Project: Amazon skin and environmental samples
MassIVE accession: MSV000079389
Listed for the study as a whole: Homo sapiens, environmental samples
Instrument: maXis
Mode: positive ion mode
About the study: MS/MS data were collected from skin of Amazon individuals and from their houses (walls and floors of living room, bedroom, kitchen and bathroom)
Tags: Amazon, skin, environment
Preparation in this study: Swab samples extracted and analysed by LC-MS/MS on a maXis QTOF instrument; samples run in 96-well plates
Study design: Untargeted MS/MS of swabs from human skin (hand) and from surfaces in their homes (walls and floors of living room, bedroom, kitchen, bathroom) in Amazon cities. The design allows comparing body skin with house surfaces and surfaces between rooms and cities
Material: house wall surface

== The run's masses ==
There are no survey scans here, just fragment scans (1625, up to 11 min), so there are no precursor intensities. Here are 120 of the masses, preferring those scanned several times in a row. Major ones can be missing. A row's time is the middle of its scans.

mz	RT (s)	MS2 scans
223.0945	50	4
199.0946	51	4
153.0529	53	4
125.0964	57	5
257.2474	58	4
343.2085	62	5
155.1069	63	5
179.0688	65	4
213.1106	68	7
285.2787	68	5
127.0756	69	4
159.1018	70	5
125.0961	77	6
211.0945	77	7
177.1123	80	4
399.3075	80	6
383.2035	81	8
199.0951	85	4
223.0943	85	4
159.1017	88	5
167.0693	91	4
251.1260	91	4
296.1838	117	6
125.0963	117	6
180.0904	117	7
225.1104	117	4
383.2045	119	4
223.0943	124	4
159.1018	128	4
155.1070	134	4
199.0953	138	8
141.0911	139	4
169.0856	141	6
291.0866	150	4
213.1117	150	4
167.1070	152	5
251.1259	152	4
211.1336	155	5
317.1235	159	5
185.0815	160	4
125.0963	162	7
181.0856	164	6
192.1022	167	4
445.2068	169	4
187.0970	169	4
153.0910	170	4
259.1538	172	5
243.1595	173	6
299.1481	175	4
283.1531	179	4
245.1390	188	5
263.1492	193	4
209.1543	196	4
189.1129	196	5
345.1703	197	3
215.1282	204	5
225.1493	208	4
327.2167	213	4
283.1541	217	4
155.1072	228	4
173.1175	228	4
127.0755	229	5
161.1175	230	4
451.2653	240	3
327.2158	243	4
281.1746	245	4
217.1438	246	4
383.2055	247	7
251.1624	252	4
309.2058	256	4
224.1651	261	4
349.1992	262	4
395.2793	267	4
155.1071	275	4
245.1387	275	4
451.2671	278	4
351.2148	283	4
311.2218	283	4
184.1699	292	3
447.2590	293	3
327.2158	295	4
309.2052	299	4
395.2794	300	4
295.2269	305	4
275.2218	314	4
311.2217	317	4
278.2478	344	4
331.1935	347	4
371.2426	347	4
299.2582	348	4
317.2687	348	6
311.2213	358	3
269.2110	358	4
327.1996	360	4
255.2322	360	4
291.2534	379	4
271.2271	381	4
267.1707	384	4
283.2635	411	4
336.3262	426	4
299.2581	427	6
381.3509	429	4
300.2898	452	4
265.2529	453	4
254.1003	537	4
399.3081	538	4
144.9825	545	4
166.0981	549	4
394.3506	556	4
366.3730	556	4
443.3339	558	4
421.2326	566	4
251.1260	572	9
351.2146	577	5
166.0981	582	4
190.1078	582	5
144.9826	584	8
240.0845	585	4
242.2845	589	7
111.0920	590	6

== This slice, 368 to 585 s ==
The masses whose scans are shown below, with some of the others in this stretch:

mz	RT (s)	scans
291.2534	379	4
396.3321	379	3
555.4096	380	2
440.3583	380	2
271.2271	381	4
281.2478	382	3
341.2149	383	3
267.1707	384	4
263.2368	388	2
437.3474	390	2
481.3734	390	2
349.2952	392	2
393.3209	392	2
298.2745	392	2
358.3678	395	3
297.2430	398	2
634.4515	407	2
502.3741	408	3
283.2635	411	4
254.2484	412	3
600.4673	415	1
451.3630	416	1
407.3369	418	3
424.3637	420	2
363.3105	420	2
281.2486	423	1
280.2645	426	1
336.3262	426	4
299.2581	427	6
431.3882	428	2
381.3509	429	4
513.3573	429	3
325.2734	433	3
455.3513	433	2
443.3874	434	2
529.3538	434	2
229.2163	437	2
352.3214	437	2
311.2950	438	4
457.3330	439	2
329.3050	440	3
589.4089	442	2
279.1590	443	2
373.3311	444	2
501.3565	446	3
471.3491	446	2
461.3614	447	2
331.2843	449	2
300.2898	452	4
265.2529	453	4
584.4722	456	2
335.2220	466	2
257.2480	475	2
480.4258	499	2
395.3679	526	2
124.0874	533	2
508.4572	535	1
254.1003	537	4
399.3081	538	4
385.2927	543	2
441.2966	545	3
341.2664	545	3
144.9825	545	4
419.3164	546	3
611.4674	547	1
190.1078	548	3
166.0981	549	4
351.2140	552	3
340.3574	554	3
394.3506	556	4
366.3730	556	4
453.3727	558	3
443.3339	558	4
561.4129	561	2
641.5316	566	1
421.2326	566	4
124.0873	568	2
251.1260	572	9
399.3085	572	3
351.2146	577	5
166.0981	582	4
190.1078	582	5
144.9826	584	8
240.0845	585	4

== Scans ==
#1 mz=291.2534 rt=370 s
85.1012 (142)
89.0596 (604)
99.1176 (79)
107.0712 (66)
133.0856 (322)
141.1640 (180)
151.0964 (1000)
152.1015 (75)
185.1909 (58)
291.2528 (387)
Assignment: Assigned ions: 151.0964 C6H15O4+, 141.1640 C10H21+. Ion C16H35O4+, likely [M+H]+ of C16H34O4; structure open. Confidence 0.92. Likely class: Organooxygen compounds.

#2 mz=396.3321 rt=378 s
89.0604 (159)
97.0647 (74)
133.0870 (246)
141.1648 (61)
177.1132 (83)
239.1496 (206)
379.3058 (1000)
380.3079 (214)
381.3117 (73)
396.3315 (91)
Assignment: [M+NH4]+ of C20H42O6; a weak lead is 2-[2-[2-[2-(2-decoxyethoxy)ethoxy]ethoxy]ethoxy]ethanol, CCCCCCCCCCOCCOCCOCCOCCOCCO or something close to it. Confidence 0.50. Likely class: Organooxygen compounds.
Candidates for C20H42O6 [M+NH4]+, with the chance of each:
2-[2-[2-[2-(2-decoxyethoxy)ethoxy]ethoxy]ethoxy]ethanol, CCCCCCCCCCOCCOCCOCCOCCOCCO (35%)
CC(C)CCCCCCCOCCOCCOCCOCCOCCO (11%)
CCCCCCC(C)CCOCCOCCOCCOCCOCCO (5%)
CCCCC(C)CCCCOCCOCCOCCOCCOCCO (5%)
CCCCCCCC(C)COCCOCCOCCOCCOCCO (5%)
not listed (39%)

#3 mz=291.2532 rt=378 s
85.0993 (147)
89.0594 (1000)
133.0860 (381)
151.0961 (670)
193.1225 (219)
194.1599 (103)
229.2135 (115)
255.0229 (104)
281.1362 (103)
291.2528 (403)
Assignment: Ion C16H35O4+, likely [M+H]+ of C16H34O4; structure open. Confidence 0.90. Likely class: Organooxygen compounds.
Candidates for C16H34O4 [M+H]+, with the chance of each:
2-[2-(2-decoxyethoxy)ethoxy]ethanol, CCCCCCCCCCOCCOCCOCCO (38%)
2-[2-[2-(3-methylnonoxy)ethoxy]ethoxy]ethanol, CCCCCCC(C)CCOCCOCCOCCO (4%)
2-[2-[2-(6-methylnonoxy)ethoxy]ethoxy]ethanol, CCCC(C)CCCCCOCCOCCOCCO (4%)
2-[2-[2-(7-methylnonoxy)ethoxy]ethoxy]ethanol, CCC(C)CCCCCCOCCOCCOCCO (4%)
not listed (50%)

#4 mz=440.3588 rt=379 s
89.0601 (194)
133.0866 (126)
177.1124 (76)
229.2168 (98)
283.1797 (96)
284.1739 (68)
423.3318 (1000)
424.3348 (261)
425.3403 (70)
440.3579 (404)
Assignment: Peaks explained: 423.3318 C22H47O7+, 229.2168 C14H29O2+, 133.0866 C6H13O3+, 89.0601 C4H9O2+. [M+NH4]+ of C22H46O7; a weak lead is CCCCCCCCCCOCCOCCOCCOCCOCCOCCO or something close to it. Confidence 0.59. Likely class: Organooxygen compounds.

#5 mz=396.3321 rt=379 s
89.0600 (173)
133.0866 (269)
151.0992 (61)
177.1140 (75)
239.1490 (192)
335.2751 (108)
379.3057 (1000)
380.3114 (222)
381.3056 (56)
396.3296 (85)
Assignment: Ion C20H46NO6+, likely [M+NH4]+ of C20H42O6; structure open. Confidence 0.93. Likely class: Organooxygen compounds.
Candidates for C20H42O6 [M+NH4]+, with the chance of each:
2-[2-[2-[2-(2-decoxyethoxy)ethoxy]ethoxy]ethoxy]ethanol, CCCCCCCCCCOCCOCCOCCOCCOCCO (35%)
CC(C)CCCCCCCOCCOCCOCCOCCOCCO (11%)
CCCCCCC(C)CCOCCOCCOCCOCCOCCO (5%)
CCCCC(C)CCCCOCCOCCOCCOCCOCCO (5%)
CCCCCCCC(C)COCCOCCOCCOCCOCCO (5%)
not listed (39%)

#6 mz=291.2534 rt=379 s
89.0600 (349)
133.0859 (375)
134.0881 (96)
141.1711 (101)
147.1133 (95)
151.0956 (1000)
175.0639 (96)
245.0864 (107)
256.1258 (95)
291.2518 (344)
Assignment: Ion C16H35O4+, likely [M+H]+ of C16H34O4; structure open. Confidence 0.97. Likely class: Organooxygen compounds.
Candidates for C16H34O4 [M+H]+, with the chance of each:
2-[2-(2-decoxyethoxy)ethoxy]ethanol, CCCCCCCCCCOCCOCCOCCO (38%)
not listed (62%)

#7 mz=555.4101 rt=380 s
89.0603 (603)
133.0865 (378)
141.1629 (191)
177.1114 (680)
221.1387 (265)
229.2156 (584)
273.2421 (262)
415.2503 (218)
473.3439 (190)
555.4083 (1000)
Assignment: Ion C28H59O10+, likely [M+H]+ of C28H58O10; structure open. Confidence 0.77. Likely class: Organooxygen compounds.
Candidates for C28H58O10 [M+H]+, with the chance of each:
OCCOCCOCCOCCOCCCCCCCCCCCCOCCOCCOCCOCCO (29%)
CCCCCCCCCCOCCOCCOCCOCCOCCOCCOCCOCCOCCO (9%)
not listed (62%)

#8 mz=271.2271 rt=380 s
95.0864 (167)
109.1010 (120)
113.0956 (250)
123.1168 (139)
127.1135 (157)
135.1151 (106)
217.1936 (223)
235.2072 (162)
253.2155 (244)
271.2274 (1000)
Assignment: Peaks explained: 253.2155 C16H29O2+, 113.0956 C7H13O+. Ion C16H31O3+, likely [M+H]+ of C16H30O3; structure open.

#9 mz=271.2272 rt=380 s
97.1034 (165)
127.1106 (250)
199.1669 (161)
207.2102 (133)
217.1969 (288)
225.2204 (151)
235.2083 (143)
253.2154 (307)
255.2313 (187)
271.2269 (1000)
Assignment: The ion is C16H31O3+. This scan alone may not settle the call.

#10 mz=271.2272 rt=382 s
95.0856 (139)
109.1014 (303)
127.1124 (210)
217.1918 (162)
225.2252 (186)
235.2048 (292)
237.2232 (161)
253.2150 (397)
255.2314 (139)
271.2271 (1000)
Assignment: Peaks explained: 253.2150 C16H29O2+, 235.2048 C16H27O+, 127.1124 C8H15O+, 109.1014 C8H13+, 95.0856 C7H11+. The ion is C16H31O3+. Confidence 0.94.

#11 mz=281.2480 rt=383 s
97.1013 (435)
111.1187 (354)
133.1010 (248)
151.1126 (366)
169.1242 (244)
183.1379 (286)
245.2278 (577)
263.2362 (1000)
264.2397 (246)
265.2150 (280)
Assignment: Fragment formulas: 263.2362 C18H31O+, 245.2278 C18H29+. The ion is C18H33O2+. Confidence 1.00. Likely class: Fatty Acyls.

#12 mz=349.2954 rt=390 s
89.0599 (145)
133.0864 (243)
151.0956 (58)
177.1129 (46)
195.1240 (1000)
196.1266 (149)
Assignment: Ion C19H41O5+, likely [M+H]+ of C19H40O5; structure open. Confidence 0.98. Likely class: Organooxygen compounds.
Candidates for C19H40O5 [M+H]+, with the chance of each:
2-[2-[2-(2-undecoxyethoxy)ethoxy]ethoxy]ethanol, CCCCCCCCCCCOCCOCCOCCOCCO (7%)
2-[2-[2-(2-undecan-2-yloxyethoxy)ethoxy]ethoxy]ethanol, CCCCCCCCCC(C)OCCOCCOCCOCCO (6%)
not listed (87%)

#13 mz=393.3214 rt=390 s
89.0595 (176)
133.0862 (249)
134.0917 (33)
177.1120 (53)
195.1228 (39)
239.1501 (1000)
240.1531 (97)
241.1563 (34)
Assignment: Ion C21H45O6+, likely [M+H]+ of C21H44O6; structure open. Confidence 0.99. Likely class: Organooxygen compounds.
Candidates for C21H44O6 [M+H]+, with the chance of each:
2-[2-[2-[2-(2-undecoxyethoxy)ethoxy]ethoxy]ethoxy]ethanol, CCCCCCCCCCCOCCOCCOCCOCCOCCO (18%)
CCCCCCCCCC(C)OCCOCCOCCOCCOCCO (12%)
not listed (70%)

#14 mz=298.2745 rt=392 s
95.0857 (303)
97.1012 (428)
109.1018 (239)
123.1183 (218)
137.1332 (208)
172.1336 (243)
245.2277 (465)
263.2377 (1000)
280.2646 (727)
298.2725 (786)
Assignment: The ion is C18H36NO2+. Confidence 1.00.

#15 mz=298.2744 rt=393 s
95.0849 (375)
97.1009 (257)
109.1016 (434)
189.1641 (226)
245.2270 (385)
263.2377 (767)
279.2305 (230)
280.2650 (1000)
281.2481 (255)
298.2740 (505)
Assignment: Peaks explained: 280.2650 C18H34NO+, 263.2377 C18H31O+, 109.1016 C8H13+. The ion is C18H36NO2+. Confidence 1.00.

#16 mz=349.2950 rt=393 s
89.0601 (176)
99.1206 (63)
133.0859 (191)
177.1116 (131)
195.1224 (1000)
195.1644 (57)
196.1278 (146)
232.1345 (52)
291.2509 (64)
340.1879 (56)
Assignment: Ion C19H41O5+, likely [M+H]+ of C19H40O5; structure open. Confidence 0.91. Likely class: Organooxygen compounds.
Candidates for C19H40O5 [M+H]+, with the chance of each:
2-[2-[2-(2-undecoxyethoxy)ethoxy]ethoxy]ethanol, CCCCCCCCCCCOCCOCCOCCOCCO (29%)
2-[2-[2-[2-(2-methyldecoxy)ethoxy]ethoxy]ethoxy]ethanol, CCCCCCCCC(C)COCCOCCOCCOCCO (7%)
2-[2-[2-[2-(3-methyldecoxy)ethoxy]ethoxy]ethoxy]ethanol, CCCCCCCC(C)CCOCCOCCOCCOCCO (6%)
2-[2-[2-(2-undecan-5-yloxyethoxy)ethoxy]ethoxy]ethanol, CCCCCCC(CCCC)OCCOCCOCCOCCO (5%)
2-[2-[2-[2-(2-ethylnonoxy)ethoxy]ethoxy]ethoxy]ethanol, CCCCCCCC(CC)COCCOCCOCCOCCO (3%)
not listed (50%)

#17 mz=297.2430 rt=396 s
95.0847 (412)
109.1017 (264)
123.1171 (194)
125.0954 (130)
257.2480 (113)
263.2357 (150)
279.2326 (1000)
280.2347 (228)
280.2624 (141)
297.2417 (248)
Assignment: Fragments: 279.2326 C18H31O2+, 123.1171 C9H15+, 109.1017 C8H13+, 95.0847 C7H11+. The ion is C18H33O3+. Confidence 1.00.

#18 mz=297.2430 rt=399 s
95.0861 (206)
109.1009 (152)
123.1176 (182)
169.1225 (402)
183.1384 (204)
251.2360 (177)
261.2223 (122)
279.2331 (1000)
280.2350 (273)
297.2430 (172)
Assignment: The ion is C18H33O3+. Confidence 1.00.

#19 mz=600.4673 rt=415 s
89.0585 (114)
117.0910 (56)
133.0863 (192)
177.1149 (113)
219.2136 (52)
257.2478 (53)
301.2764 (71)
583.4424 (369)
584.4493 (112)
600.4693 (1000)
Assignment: The ion is C30H66NO10+. Confidence 0.97. Likely class: Organooxygen compounds.

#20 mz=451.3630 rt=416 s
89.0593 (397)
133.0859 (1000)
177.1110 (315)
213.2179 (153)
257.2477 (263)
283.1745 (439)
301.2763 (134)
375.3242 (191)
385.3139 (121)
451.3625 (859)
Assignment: Ion C24H51O7+, likely [M+H]+ of C24H50O7; structure open. Confidence 0.93. Likely class: Organooxygen compounds.
Candidates for C24H50O7 [M+H]+, with the chance of each:
Hexaethylene glycol monododecyl ether, CCCCCCCCCCCCOCCOCCOCCOCCOCCOCCO (46%)
not listed (54%)

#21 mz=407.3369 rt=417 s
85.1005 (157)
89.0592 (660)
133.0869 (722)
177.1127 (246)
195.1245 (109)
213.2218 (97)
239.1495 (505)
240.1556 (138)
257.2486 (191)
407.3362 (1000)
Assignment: Level 3: C22H46O6 | [M+H]+ | Laureth-5 or isomer | CCCCCCCCCCCCOCCOCCOCCOCCOCCO Branching and double-bond position are not determined by this spectrum. Class: Organic oxygen compounds / Organooxygen compounds.

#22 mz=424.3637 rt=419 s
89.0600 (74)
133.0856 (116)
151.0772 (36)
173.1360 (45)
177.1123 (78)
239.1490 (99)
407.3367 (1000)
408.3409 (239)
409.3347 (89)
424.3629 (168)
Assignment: Appears at about the same time as scan 21, and the two masses fit one molecule, C22H46O6, as [M+H]+ there and [M+NH4]+ here. Assigned ions: 407.3367 C22H47O6+, 239.1490 C10H23O6+. Likely Laureth-5, CCCCCCCCCCCCOCCOCCOCCOCCOCCO or a close isomer (C22H46O6, [M+NH4]+). Confidence 0.83.

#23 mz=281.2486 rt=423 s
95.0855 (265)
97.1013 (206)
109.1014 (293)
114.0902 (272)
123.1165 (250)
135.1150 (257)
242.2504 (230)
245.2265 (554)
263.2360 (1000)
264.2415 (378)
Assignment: Fragment formulas: 263.2360 C18H31O+, 245.2265 C18H29+, 109.1014 C8H13+. The ion is C18H33O2+. Confidence 1.00.

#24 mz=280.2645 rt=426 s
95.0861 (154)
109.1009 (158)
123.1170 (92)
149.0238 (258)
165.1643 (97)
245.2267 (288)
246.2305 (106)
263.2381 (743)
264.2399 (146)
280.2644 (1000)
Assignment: Peaks explained: 263.2381 C18H31O+, 245.2267 C18H29+, 109.1009 C8H13+, 95.0861 C7H11+. The ion is C18H34NO+. Confidence 1.00.

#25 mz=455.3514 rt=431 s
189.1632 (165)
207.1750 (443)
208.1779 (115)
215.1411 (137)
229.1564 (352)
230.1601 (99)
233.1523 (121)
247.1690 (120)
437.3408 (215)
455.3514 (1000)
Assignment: The ion is C30H47O3+. Confidence 0.90.
Candidates, with the chance of each:
Abruslactone A, CC12CC(OC1=O)C1(C)CCC3(C)C(=CCC4C5(C)CCC(O)C(C)(C)C5CCC43C)C1C2 as [M+H]+ (7%)
CC12CCC3(COC1O)C(O)CC1(C)C(=CCC4C5(C)CCC(O)C(C)(C)C5CCC41C)C3C2 as [M+H-H2O]+ (4%)
not listed (89%)

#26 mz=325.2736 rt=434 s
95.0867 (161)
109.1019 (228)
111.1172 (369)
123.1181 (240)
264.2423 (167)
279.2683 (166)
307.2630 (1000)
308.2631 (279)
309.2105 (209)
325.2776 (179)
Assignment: Fragment formulas: 307.2630 C20H35O2+, 111.1172 C8H15+, 109.1019 C8H13+. The ion is C20H37O3+. Confidence 0.95.
Candidates for C20H36O3 [M+H]+, with the chance of each:
CC(CCC1C(C)(O)CCC2C(C)(C)CCCC21C)CC(=O)O (43%)
not listed (57%)

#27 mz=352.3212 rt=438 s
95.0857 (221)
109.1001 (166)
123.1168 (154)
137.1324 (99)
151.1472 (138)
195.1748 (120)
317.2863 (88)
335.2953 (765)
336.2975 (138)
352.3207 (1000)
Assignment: Fragments: 335.2953 C22H39O2+, 195.1748 C13H23O+, 151.1472 C11H19+, 123.1168 C9H15+, 109.1001 C8H13+, 95.0857 C7H11+. The ion is C22H42NO2+. Confidence 0.99.

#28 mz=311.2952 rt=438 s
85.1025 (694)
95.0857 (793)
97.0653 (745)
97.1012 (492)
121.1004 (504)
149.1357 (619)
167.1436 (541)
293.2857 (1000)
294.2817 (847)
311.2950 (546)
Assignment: The ion is C20H39O2+. Confidence 1.00. Likely class: Fatty Acyls.

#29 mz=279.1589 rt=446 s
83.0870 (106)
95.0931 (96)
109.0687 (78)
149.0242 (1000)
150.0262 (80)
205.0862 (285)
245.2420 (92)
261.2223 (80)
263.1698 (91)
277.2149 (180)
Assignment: Assigned ions: 205.0862 C12H13O3+, 149.0242 C8H5O3+. Ion C16H23O4+, likely [M+H]+ of C16H22O4; structure open. Confidence 0.96. Likely class: Benzene and substituted derivatives.
Candidates for C16H22O4 [M+H]+, with the chance of each:
Dibutyl phthalate, CCCCOC(=O)c1ccccc1C(=O)OCCCC (24%)
Diisobutyl phthalate, CC(C)COC(=O)c1ccccc1C(=O)OCC(C)C (3%)
not listed (73%)

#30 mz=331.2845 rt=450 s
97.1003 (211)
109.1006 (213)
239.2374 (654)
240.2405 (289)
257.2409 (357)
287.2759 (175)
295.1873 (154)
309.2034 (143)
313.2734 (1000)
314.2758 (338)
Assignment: The ion is C19H39O4+. Confidence 1.00.

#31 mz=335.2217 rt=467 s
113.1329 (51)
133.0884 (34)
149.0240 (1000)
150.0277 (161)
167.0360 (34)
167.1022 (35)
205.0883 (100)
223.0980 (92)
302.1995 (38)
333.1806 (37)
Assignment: Fragment formulas: 149.0240 C8H5O3+, 113.1329 C8H17+. Ion C20H31O4+, likely [M+H]+ of C20H30O4; structure open. Confidence 0.96. Likely class: Benzene and substituted derivatives.

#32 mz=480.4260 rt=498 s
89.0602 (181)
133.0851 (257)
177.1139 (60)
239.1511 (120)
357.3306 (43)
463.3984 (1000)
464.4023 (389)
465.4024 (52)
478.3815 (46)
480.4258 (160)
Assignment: Ion C26H58NO6+, likely [M+NH4]+ of C26H54O6; structure open. Confidence 0.94. Likely class: Organooxygen compounds.
Candidates for C26H54O6 [M+NH4]+, with the chance of each:
2-[2-[2-[2-(2-hexadecoxyethoxy)ethoxy]ethoxy]ethoxy]ethanol, CCCCCCCCCCCCCCCCOCCOCCOCCOCCOCCO (46%)
not listed (54%)

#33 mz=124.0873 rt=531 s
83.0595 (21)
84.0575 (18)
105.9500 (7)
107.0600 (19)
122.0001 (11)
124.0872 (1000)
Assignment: The ion is C6H10N3+. Confidence 1.00.

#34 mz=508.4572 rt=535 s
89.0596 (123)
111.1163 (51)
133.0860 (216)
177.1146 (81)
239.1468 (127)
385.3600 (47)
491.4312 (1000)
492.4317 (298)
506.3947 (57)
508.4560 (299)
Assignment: Fragment formulas: 491.4312 C28H59O6+, 111.1163 C8H15+. Ion C28H62NO6+, likely [M+NH4]+ of C28H58O6; structure open. Confidence 0.96. Likely class: Organooxygen compounds.
Candidates for C28H58O6 [M+NH4]+, with the chance of each:
2-[2-[2-[2-(2-octadecoxyethoxy)ethoxy]ethoxy]ethoxy]ethanol, CCCCCCCCCCCCCCCCCCOCCOCCOCCOCCOCCO (44%)
not listed (56%)

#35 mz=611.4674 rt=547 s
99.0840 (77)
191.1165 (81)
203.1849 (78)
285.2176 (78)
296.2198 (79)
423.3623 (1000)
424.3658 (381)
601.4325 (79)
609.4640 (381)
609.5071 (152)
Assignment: Ion C39H63O5+, likely [M+H]+ of C39H62O5; structure open. Confidence 0.81. Likely class: Prenol lipids. This scan alone may not settle the call.

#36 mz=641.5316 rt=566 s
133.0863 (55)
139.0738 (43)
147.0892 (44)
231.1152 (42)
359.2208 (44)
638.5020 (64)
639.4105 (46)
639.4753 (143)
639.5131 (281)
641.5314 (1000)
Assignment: Small ions: 133.0863 C6H13O3+.

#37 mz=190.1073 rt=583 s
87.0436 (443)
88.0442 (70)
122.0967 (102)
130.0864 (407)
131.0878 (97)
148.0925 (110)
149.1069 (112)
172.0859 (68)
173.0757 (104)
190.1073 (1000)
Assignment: Fragments: 130.0864 C6H12NO2+, 87.0436 C4H7O2+. The ion is C8H16NO4+. Confidence 0.96.

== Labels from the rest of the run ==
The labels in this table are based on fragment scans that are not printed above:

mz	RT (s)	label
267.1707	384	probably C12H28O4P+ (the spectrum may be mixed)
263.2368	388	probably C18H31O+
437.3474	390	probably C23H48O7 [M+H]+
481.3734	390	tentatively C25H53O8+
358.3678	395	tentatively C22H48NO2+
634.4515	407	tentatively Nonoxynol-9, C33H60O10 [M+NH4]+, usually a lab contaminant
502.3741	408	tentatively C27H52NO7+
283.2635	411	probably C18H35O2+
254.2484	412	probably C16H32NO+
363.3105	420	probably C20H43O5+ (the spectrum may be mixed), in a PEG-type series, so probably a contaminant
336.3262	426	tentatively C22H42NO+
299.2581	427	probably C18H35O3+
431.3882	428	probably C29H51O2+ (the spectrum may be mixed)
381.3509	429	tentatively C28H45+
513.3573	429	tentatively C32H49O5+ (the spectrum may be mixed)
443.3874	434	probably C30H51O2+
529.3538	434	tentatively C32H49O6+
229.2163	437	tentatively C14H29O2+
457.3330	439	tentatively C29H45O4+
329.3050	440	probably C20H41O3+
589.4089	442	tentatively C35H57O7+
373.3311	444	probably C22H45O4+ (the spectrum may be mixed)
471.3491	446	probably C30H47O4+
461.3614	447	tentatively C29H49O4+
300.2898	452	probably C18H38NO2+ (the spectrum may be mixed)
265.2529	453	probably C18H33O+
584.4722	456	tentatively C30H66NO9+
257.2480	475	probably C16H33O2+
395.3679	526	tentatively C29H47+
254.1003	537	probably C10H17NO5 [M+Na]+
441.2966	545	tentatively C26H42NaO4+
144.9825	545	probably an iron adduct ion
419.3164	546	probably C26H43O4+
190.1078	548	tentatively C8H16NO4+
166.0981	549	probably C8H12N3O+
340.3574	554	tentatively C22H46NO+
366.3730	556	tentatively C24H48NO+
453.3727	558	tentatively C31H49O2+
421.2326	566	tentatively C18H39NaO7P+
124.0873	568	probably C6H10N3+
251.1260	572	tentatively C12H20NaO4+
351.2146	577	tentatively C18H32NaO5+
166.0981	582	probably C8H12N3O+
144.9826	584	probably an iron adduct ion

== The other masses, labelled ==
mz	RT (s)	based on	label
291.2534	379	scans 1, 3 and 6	probably C16H34O4 [M+H]+
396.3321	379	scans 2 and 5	tentatively 2-[2-[2-[2-(2-decoxyethoxy)ethoxy]ethoxy]ethoxy]ethanol or an isomer, C20H42O6 [M+NH4]+, usually a lab contaminant
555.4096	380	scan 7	probably C28H58O10 [M+H]+
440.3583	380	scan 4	tentatively CCCCCCCCCCOCCOCCOCCOCCOCCOCCO or an isomer, C22H46O7 [M+NH4]+, usually a lab contaminant
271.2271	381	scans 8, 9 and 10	probably C16H30O3 [M+H]+
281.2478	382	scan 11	C18H33O2+
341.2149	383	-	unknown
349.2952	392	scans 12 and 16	probably C19H40O5 [M+H]+
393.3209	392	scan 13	probably C21H44O6 [M+H]+
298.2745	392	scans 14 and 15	C18H36NO2+
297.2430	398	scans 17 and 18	C18H33O3+
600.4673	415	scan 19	C30H66NO10+
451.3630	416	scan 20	probably C24H50O7 [M+H]+, in a PEG-type series, so probably a contaminant
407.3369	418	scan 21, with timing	probably [M+H]+ of the molecule that gives 424.3637 (likely Laureth-5 or an isomer), usually a lab contaminant
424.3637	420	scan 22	likely Laureth-5 or an isomer, C22H46O6 [M+NH4]+, usually a lab contaminant
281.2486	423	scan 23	C18H33O2+
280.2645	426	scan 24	C18H34NO+
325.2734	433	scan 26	C20H37O3+
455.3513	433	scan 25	C30H47O3+
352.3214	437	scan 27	C22H42NO2+
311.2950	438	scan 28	C20H39O2+
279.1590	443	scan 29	probably C16H22O4 [M+H]+
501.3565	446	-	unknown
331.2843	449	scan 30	C19H39O4+
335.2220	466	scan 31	probably C20H30O4 [M+H]+
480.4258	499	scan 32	probably C26H54O6 [M+NH4]+
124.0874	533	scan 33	C6H10N3+
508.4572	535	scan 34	probably C28H58O6 [M+NH4]+
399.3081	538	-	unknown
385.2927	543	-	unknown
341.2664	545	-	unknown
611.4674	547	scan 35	probably C39H62O5 [M+H]+
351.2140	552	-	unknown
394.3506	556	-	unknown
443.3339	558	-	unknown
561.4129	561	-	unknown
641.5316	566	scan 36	unknown
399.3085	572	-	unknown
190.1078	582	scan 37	C8H16NO4+
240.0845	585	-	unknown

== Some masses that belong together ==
- At 420 s, 2 masses probably come from one molecule, likely Laureth-5 or an isomer (C22H46O6), usually a lab contaminant: 424.3637 [M+NH4]+ and 407.3369 [M+H]+.